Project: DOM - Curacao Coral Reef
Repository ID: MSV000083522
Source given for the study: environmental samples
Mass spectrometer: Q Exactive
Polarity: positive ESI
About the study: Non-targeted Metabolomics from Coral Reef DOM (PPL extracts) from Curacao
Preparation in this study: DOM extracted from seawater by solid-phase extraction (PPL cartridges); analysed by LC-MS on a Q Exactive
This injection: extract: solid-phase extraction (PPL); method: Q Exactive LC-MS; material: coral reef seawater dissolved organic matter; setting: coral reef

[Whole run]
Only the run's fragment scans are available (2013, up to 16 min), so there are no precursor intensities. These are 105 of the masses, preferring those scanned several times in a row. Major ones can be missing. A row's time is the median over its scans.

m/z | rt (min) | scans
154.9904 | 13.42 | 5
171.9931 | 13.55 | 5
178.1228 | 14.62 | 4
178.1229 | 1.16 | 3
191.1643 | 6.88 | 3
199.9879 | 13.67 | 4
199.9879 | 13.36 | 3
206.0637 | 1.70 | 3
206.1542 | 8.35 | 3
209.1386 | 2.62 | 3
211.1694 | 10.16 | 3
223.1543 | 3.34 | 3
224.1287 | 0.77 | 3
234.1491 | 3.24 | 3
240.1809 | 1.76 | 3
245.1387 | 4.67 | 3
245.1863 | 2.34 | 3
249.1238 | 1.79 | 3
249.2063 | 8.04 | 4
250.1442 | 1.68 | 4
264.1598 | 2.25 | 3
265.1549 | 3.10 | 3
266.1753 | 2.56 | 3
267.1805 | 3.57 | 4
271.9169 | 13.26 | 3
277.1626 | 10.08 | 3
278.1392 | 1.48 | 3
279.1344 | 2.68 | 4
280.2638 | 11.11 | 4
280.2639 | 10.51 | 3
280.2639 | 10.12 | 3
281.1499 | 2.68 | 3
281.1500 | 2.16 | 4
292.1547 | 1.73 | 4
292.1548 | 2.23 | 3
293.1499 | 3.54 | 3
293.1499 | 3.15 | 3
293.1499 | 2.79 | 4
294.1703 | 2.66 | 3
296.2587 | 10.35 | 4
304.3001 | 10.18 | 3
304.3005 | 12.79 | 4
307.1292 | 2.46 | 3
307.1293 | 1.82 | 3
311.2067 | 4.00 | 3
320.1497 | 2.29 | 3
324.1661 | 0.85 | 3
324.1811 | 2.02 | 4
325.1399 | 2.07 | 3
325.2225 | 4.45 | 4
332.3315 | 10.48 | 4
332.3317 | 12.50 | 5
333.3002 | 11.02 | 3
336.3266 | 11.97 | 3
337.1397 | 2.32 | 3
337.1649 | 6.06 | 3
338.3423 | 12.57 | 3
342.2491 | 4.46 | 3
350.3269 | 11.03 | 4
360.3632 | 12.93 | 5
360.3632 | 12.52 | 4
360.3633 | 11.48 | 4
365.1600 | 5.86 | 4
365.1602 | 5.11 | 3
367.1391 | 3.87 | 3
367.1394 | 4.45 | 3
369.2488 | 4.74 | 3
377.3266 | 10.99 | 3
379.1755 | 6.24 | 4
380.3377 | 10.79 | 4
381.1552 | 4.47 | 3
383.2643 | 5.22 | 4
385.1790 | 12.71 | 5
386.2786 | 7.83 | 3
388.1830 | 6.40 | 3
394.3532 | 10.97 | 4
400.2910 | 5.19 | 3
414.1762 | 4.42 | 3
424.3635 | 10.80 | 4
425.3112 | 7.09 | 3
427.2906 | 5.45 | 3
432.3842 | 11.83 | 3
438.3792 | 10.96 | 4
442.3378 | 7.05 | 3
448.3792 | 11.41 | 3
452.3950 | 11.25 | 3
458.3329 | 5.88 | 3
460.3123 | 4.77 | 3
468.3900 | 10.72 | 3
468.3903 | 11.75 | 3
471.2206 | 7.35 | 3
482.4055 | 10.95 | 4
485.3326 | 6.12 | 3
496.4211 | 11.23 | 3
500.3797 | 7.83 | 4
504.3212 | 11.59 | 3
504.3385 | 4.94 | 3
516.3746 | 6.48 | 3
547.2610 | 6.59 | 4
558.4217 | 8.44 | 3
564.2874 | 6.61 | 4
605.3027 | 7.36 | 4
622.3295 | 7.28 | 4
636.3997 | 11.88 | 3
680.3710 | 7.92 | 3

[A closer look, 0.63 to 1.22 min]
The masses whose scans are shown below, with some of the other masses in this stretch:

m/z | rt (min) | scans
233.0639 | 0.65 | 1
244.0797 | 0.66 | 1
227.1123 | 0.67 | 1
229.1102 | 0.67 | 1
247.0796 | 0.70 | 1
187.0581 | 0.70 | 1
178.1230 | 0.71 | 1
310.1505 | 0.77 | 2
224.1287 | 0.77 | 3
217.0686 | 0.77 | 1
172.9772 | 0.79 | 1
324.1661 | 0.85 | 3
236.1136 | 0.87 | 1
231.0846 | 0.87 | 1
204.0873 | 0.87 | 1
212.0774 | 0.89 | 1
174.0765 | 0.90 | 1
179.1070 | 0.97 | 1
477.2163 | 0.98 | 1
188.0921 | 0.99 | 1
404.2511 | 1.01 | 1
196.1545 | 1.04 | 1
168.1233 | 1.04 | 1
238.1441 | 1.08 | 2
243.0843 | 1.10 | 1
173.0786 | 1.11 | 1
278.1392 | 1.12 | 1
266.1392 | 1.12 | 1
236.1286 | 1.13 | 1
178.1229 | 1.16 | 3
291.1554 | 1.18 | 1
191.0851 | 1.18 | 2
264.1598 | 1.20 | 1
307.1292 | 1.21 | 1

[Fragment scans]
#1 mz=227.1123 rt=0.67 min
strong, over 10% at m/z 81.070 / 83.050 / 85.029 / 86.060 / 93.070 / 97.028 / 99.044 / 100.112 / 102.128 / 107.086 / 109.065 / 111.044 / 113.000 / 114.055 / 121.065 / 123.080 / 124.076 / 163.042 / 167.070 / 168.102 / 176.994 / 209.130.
Small ions: 124.076 C7H10NO+, 114.055 C5H8NO2+, 107.086 C8H11+, 100.112 C6H14N+, 86.060 C4H8NO+, 83.050 C5H7O+. Formula: undetermined. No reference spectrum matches.

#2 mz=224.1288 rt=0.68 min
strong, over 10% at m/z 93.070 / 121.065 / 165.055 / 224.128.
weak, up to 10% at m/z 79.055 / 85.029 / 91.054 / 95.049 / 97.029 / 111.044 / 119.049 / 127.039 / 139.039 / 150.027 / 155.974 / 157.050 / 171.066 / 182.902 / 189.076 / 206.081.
Ion formula C12H18NO3+; adduct and structure open.
Peak formulas, by exact mass: 79.055 C6H7+ | 91.054 C7H7+ | 93.070 C7H9+ | 95.049 C6H7O+ | 97.029 C5H5O2+ | 119.049 C8H7O+ | 121.065 C8H9O+ | 165.055 C9H9O3+ | 224.128 precursor

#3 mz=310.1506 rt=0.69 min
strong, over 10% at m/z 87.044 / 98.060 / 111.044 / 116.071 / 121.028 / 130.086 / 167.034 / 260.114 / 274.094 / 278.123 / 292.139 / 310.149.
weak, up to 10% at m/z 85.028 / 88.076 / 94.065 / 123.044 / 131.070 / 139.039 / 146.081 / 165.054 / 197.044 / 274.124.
Ion formula C12H24NO8+; adduct and structure open.
Peak formulas, by exact mass: 85.028 C4H5O2+ | 87.044 C4H7O2+ | 88.076 C4H10NO+ | 94.065 C6H8N+ | 98.060 C5H8NO+ | 111.044 C6H7O2+ | 116.071 C5H10NO2+ | 121.028 C7H5O2+ | 123.044 C7H7O2+ | 130.086 C6H12NO2+ | 131.070 C6H11O3+ | 139.039 C7H7O3+ | 146.081 C6H12NO3+ | 165.054 C9H9O3+ | 167.034 C8H7O4+ | 197.044 C9H9O5+ | 260.114 C11H18NO6+ | 278.123 C11H20NO7+ | 292.139 C12H22NO7+ | 310.149 precursor

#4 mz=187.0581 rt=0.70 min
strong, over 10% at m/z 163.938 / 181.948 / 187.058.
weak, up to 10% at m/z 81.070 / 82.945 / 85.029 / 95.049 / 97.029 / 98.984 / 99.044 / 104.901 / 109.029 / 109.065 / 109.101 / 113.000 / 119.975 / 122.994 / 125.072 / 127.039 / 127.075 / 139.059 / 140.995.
Best ion formula, uncertain: C6H12NaO5+. This scan alone may not settle the call.

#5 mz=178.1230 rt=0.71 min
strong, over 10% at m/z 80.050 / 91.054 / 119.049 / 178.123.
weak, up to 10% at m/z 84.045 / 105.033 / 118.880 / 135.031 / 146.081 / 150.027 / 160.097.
Ion formula C11H16NO+; adduct and structure open.
Peak formulas, by exact mass: 80.050 C5H6N+ | 91.054 C7H7+ | 105.033 C7H5O+ | 119.049 C8H7O+ | 178.123 precursor

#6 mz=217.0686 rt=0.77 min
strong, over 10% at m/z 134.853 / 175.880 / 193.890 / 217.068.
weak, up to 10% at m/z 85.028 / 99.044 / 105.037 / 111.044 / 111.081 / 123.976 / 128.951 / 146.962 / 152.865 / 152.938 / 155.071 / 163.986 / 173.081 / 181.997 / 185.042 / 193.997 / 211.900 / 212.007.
Best ion formula, uncertain: C7H14NaO6+. This scan alone may not settle the call.

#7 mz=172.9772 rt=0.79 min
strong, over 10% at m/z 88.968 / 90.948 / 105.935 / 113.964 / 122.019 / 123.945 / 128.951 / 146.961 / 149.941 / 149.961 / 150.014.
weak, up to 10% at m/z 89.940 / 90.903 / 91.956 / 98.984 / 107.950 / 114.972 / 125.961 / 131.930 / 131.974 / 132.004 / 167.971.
Likely inorganic or metal-containing ion.

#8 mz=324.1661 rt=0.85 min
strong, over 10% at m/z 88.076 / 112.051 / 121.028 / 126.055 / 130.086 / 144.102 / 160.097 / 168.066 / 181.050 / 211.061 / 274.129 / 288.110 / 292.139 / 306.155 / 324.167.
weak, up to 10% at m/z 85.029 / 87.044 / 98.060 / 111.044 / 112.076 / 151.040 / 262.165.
Likely formula C13H25NO8 ([M+H]+, ion C13H26NO8+).
Peak formulas, by exact mass: 85.029 C4H5O2+ | 87.044 C4H7O2+ | 88.076 C4H10NO+ | 98.060 C5H8NO+ | 111.044 C6H7O2+ | 112.076 C6H10NO+ | 121.028 C7H5O2+ | 126.055 C6H8NO2+ | 130.086 C6H12NO2+ | 144.102 C7H14NO2+ | 151.040 C8H7O3+ | 160.097 C7H14NO3+ | 168.066 C8H10NO3+ | 211.061 C10H11O5+ | 262.165 C12H24NO5+ | 274.129 C12H20NO6+ | 292.139 C12H22NO7+ | 306.155 C13H24NO7+ | 324.167 precursor

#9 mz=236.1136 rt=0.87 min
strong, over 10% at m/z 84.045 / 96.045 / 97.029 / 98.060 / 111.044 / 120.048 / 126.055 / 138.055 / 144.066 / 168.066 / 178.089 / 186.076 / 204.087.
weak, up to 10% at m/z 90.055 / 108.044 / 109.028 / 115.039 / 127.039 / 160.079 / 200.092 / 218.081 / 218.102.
[M+H]+ of C9H17NO6; probably Methyl 2-acetamido-2-deoxy-glucopyranoside, COC1OC(CO)C(O)C(O)C1NC(C)=O or a near isomer. Likely class: Organooxygen compounds.
Peak formulas, by exact mass: 84.045 C4H6NO+ | 90.055 C3H8NO2+ | 96.045 C5H6NO+ | 97.029 C5H5O2+ | 98.060 C5H8NO+ | 108.044 C6H6NO+ | 109.028 C6H5O2+ | 111.044 C6H7O2+ | 115.039 C5H7O3+ | 126.055 C6H8NO2+ | 127.039 C6H7O3+ | 138.055 C7H8NO2+ | 144.066 C6H10NO3+ | 168.066 C8H10NO3+ | 186.076 C8H12NO4+ | 200.092 C9H14NO4+ | 204.087 C8H14NO5+ | 218.102 C9H16NO5+

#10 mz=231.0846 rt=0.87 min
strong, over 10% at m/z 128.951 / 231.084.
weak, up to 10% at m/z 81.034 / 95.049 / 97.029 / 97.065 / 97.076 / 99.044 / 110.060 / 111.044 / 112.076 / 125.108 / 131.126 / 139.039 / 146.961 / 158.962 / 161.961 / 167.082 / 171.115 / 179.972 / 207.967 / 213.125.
Best ion formula, uncertain: C8H16NaO6+. This scan alone may not settle the call.

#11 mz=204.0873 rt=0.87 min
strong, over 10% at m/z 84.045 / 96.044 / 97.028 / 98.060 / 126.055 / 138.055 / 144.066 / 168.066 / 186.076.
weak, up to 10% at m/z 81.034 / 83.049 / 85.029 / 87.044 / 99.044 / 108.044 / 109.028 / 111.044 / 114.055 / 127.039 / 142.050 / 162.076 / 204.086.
Ion formula C8H14NO5+; adduct and structure open. Likely class: Organooxygen compounds. Possibly formed in the source.
Peak formulas, by exact mass: 84.045 C4H6NO+ | 96.044 C5H6NO+ | 97.028 C5H5O2+ | 98.060 C5H8NO+ | 99.044 C5H7O2+ | 109.028 C6H5O2+ | 114.055 C5H8NO2+ | 126.055 C6H8NO2+ | 127.039 C6H7O3+ | 138.055 C7H8NO2+ | 144.066 C6H10NO3+ | 162.076 C6H12NO4+ | 168.066 C8H10NO3+ | 186.076 C8H12NO4+ | 204.086 precursor

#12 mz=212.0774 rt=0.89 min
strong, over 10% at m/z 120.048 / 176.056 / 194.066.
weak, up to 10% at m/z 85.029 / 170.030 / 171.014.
Neutral losses: H2O to 194.066, 2 H2O to 176.056. Tentative formulas, best first: C7H18NO2S2+, score 0.26. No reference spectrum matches.

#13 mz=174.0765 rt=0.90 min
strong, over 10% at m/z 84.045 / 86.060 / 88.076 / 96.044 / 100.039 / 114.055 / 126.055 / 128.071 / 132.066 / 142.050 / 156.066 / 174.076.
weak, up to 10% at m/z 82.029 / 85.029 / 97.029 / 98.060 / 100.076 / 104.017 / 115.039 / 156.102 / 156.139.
Likely formula C7H11NO4 ([M+H]+, ion C7H12NO4+).
Peak formulas, by exact mass: 84.045 C4H6NO+ | 86.060 C4H8NO+ | 88.076 C4H10NO+ | 96.044 C5H6NO+ | 97.029 C5H5O2+ | 98.060 C5H8NO+ | 100.039 C4H6NO2+ | 114.055 C5H8NO2+ | 115.039 C5H7O3+ | 126.055 C6H8NO2+ | 128.071 C6H10NO2+ | 132.066 C5H10NO3+ | 142.050 C6H8NO3+ | 156.066 C7H10NO3+ | 174.076 precursor

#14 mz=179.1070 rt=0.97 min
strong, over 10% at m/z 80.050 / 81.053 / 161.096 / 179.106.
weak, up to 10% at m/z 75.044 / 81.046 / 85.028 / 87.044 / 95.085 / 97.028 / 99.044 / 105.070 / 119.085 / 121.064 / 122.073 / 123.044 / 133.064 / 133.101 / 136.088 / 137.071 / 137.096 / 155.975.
Likely formula C11H14O2 ([M+H]+, ion C11H15O2+).
Peak formulas, by exact mass: 87.044 C4H7O2+ | 95.085 C7H11+ | 97.028 C5H5O2+ | 99.044 C5H7O2+ | 105.070 C8H9+ | 121.064 C8H9O+ | 133.101 C10H13+ | 136.088 C9H12O+• | 137.096 C9H13O+ | 161.096 C11H13O+ | 179.106 precursor

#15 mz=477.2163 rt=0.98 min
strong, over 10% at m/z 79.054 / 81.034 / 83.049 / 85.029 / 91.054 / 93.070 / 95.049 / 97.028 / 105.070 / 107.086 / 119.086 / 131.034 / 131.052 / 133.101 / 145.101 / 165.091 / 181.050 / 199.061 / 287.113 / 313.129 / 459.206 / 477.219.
Neutral losses: H2O to 459.206. Small ions: 165.091 C10H13O2+, 145.101 C11H13+, 133.101 C10H13+, 131.034 C5H7O4+, 119.086 C9H11+, 107.086 C8H11+, 105.070 C8H9+, 97.028 C5H5O2+, 95.049 C6H7O+, 93.070 C7H9+, 91.054 C7H7+, 85.029 C4H5O2+, 83.049 C5H7O+, 81.034 C5H5O+, 79.054 C6H7+. Tentative formulas, best first: C23H33N4O5S+, score 0.19; C17H34N4NaO10+, score 0.18. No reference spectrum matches.

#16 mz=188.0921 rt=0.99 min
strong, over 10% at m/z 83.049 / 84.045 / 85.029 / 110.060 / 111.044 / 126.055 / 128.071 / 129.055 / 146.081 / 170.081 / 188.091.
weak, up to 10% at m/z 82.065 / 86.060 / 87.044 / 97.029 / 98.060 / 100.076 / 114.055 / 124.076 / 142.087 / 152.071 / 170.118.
Ion formula C8H14NO4+; adduct and structure open. Likely class: Organooxygen compounds.
Peak formulas, by exact mass: 82.065 C5H8N+ | 83.049 C5H7O+ | 84.045 C4H6NO+ | 85.029 C4H5O2+ | 86.060 C4H8NO+ | 97.029 C5H5O2+ | 98.060 C5H8NO+ | 100.076 C5H10NO+ | 110.060 C6H8NO+ | 111.044 C6H7O2+ | 114.055 C5H8NO2+ | 124.076 C7H10NO+ | 126.055 C6H8NO2+ | 128.071 C6H10NO2+ | 129.055 C6H9O3+ | 142.087 C7H12NO2+ | 146.081 C6H12NO3+ | 152.071 C8H10NO2+ | 170.081 C8H12NO3+ | 188.091 precursor

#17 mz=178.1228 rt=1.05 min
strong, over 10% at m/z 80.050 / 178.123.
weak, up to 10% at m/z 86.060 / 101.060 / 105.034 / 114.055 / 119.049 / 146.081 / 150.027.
Ion formula C11H16NO+; adduct and structure open.
Peak formulas, by exact mass: 80.050 C5H6N+ | 86.060 C4H8NO+ | 178.123 precursor

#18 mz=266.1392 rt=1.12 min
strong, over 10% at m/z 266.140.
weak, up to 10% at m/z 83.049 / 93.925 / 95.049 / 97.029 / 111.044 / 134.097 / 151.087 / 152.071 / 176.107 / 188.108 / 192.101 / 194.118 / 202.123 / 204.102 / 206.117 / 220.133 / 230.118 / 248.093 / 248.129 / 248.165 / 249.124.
Ion formula C14H20NO4+; adduct and structure open.
Peak formulas, by exact mass: 83.049 C5H7O+ | 95.049 C6H7O+ | 97.029 C5H5O2+ | 111.044 C6H7O2+ | 134.097 C9H12N+ | 152.071 C8H10NO2+ | 176.107 C11H14NO+ | 188.108 C12H14NO+ | 192.101 C11H14NO2+ | 194.118 C11H16NO2+ | 202.123 C13H16NO+ | 204.102 C12H14NO2+ | 206.117 C12H16NO2+ | 220.133 C13H18NO2+ | 230.118 C14H16NO2+ | 266.140 precursor

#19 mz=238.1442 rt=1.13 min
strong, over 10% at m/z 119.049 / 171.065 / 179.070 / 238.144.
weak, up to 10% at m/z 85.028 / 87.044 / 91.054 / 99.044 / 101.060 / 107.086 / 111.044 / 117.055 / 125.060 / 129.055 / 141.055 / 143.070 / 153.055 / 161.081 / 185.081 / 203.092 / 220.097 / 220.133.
Ion formula C13H20NO3+; adduct and structure open.
Peak formulas, by exact mass: 85.028 C4H5O2+ | 87.044 C4H7O2+ | 91.054 C7H7+ | 99.044 C5H7O2+ | 101.060 C5H9O2+ | 107.086 C8H11+ | 111.044 C6H7O2+ | 117.055 C5H9O3+ | 119.049 C8H7O+ | 125.060 C7H9O2+ | 129.055 C6H9O3+ | 141.055 C7H9O3+ | 143.070 C7H11O3+ | 153.055 C8H9O3+ | 179.070 C10H11O3+ | 220.133 C13H18NO2+ | 238.144 precursor

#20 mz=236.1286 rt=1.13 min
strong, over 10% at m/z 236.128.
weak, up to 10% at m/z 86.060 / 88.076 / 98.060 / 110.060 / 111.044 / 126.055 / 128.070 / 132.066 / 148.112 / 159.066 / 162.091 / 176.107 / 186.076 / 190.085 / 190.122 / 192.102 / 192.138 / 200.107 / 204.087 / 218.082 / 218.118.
Ion formula C13H18NO3+; adduct and structure open.
Peak formulas, by exact mass: 86.060 C4H8NO+ | 88.076 C4H10NO+ | 98.060 C5H8NO+ | 110.060 C6H8NO+ | 111.044 C6H7O2+ | 126.055 C6H8NO2+ | 128.070 C6H10NO2+ | 132.066 C5H10NO3+ | 148.112 C10H14N+ | 162.091 C10H12NO+ | 176.107 C11H14NO+ | 190.085 C11H12NO2+ | 192.102 C11H14NO2+ | 192.138 C12H18NO+ | 200.107 C13H14NO+ | 218.118 C13H16NO2+ | 236.128 precursor

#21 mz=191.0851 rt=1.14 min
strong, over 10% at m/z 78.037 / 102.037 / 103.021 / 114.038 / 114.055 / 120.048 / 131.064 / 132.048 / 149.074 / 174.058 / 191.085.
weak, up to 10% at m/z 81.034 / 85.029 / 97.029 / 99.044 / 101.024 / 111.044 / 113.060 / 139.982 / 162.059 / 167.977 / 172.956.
Likely formula C7H14N2O2S ([M+H]+, ion C7H15N2O2S+). Likely class: Carboxylic acids and derivatives.
Peak formulas, by exact mass: 78.037 C2H8NS+ | 81.034 C5H5O+ | 99.044 C5H7O2+ | 102.037 C4H8NS+ | 103.021 C4H7OS+ | 114.038 C5H8NS+ | 114.055 C5H8NO2+ | 120.048 C4H10NOS+ | 131.064 C5H11N2S+ | 132.048 C5H10NOS+ | 149.074 C5H13N2OS+ | 174.058 C7H12NO2S+ | 191.085 precursor
Structure candidates for C7H14N2O2S [M+H]+, most likely first: 0.38 S-[2-(3-aminopropanoylamino)ethyl] ethanethioate, CC(=O)SCCNC(=O)CCN | 0.04 CC(=O)NCCC(=O)SCCN (in silico) | 0.58 other

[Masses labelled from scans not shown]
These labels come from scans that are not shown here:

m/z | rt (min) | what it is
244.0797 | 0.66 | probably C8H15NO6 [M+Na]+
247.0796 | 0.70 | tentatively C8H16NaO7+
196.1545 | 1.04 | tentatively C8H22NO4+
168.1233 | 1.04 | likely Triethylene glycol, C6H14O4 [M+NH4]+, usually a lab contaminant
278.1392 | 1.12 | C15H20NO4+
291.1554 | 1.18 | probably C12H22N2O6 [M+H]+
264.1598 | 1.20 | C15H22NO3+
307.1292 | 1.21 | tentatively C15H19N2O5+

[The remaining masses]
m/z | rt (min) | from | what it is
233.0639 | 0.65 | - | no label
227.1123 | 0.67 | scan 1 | no label
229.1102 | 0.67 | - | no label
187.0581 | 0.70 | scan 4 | tentatively C6H12NaO5+
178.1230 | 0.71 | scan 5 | C11H16NO+
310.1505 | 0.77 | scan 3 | C12H24NO8+
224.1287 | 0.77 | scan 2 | C12H18NO3+
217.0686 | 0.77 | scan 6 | tentatively C7H14NaO6+
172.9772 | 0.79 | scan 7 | probably an inorganic or metal-containing ion
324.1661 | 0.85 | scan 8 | probably C13H25NO8 [M+H]+
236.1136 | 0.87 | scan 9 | likely Methyl 2-acetamido-2-deoxy-glucopyranoside or an isomer, C9H17NO6 [M+H]+
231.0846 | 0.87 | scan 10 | tentatively C8H16NaO6+
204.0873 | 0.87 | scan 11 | C8H14NO5+
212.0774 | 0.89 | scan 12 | no label
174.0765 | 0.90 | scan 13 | probably C7H11NO4 [M+H]+
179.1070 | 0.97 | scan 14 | probably C11H14O2 [M+H]+
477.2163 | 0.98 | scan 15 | no label
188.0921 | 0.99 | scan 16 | C8H14NO4+
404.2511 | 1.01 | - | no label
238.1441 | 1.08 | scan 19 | C13H20NO3+
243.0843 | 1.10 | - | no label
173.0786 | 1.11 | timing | probably [M+Na]+ of the molecule that gives 168.1233 (likely Triethylene glycol), usually a lab contaminant
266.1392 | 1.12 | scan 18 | C14H20NO4+
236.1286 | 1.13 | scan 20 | C13H18NO3+
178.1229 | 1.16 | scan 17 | C11H16NO+
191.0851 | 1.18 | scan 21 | probably C7H14N2O2S [M+H]+

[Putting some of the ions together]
- At 1.04 min, 2 masses probably come from one molecule, likely Triethylene glycol (C6H14O4), usually a lab contaminant: 168.1233 [M+NH4]+ and 173.0786 [M+Na]+.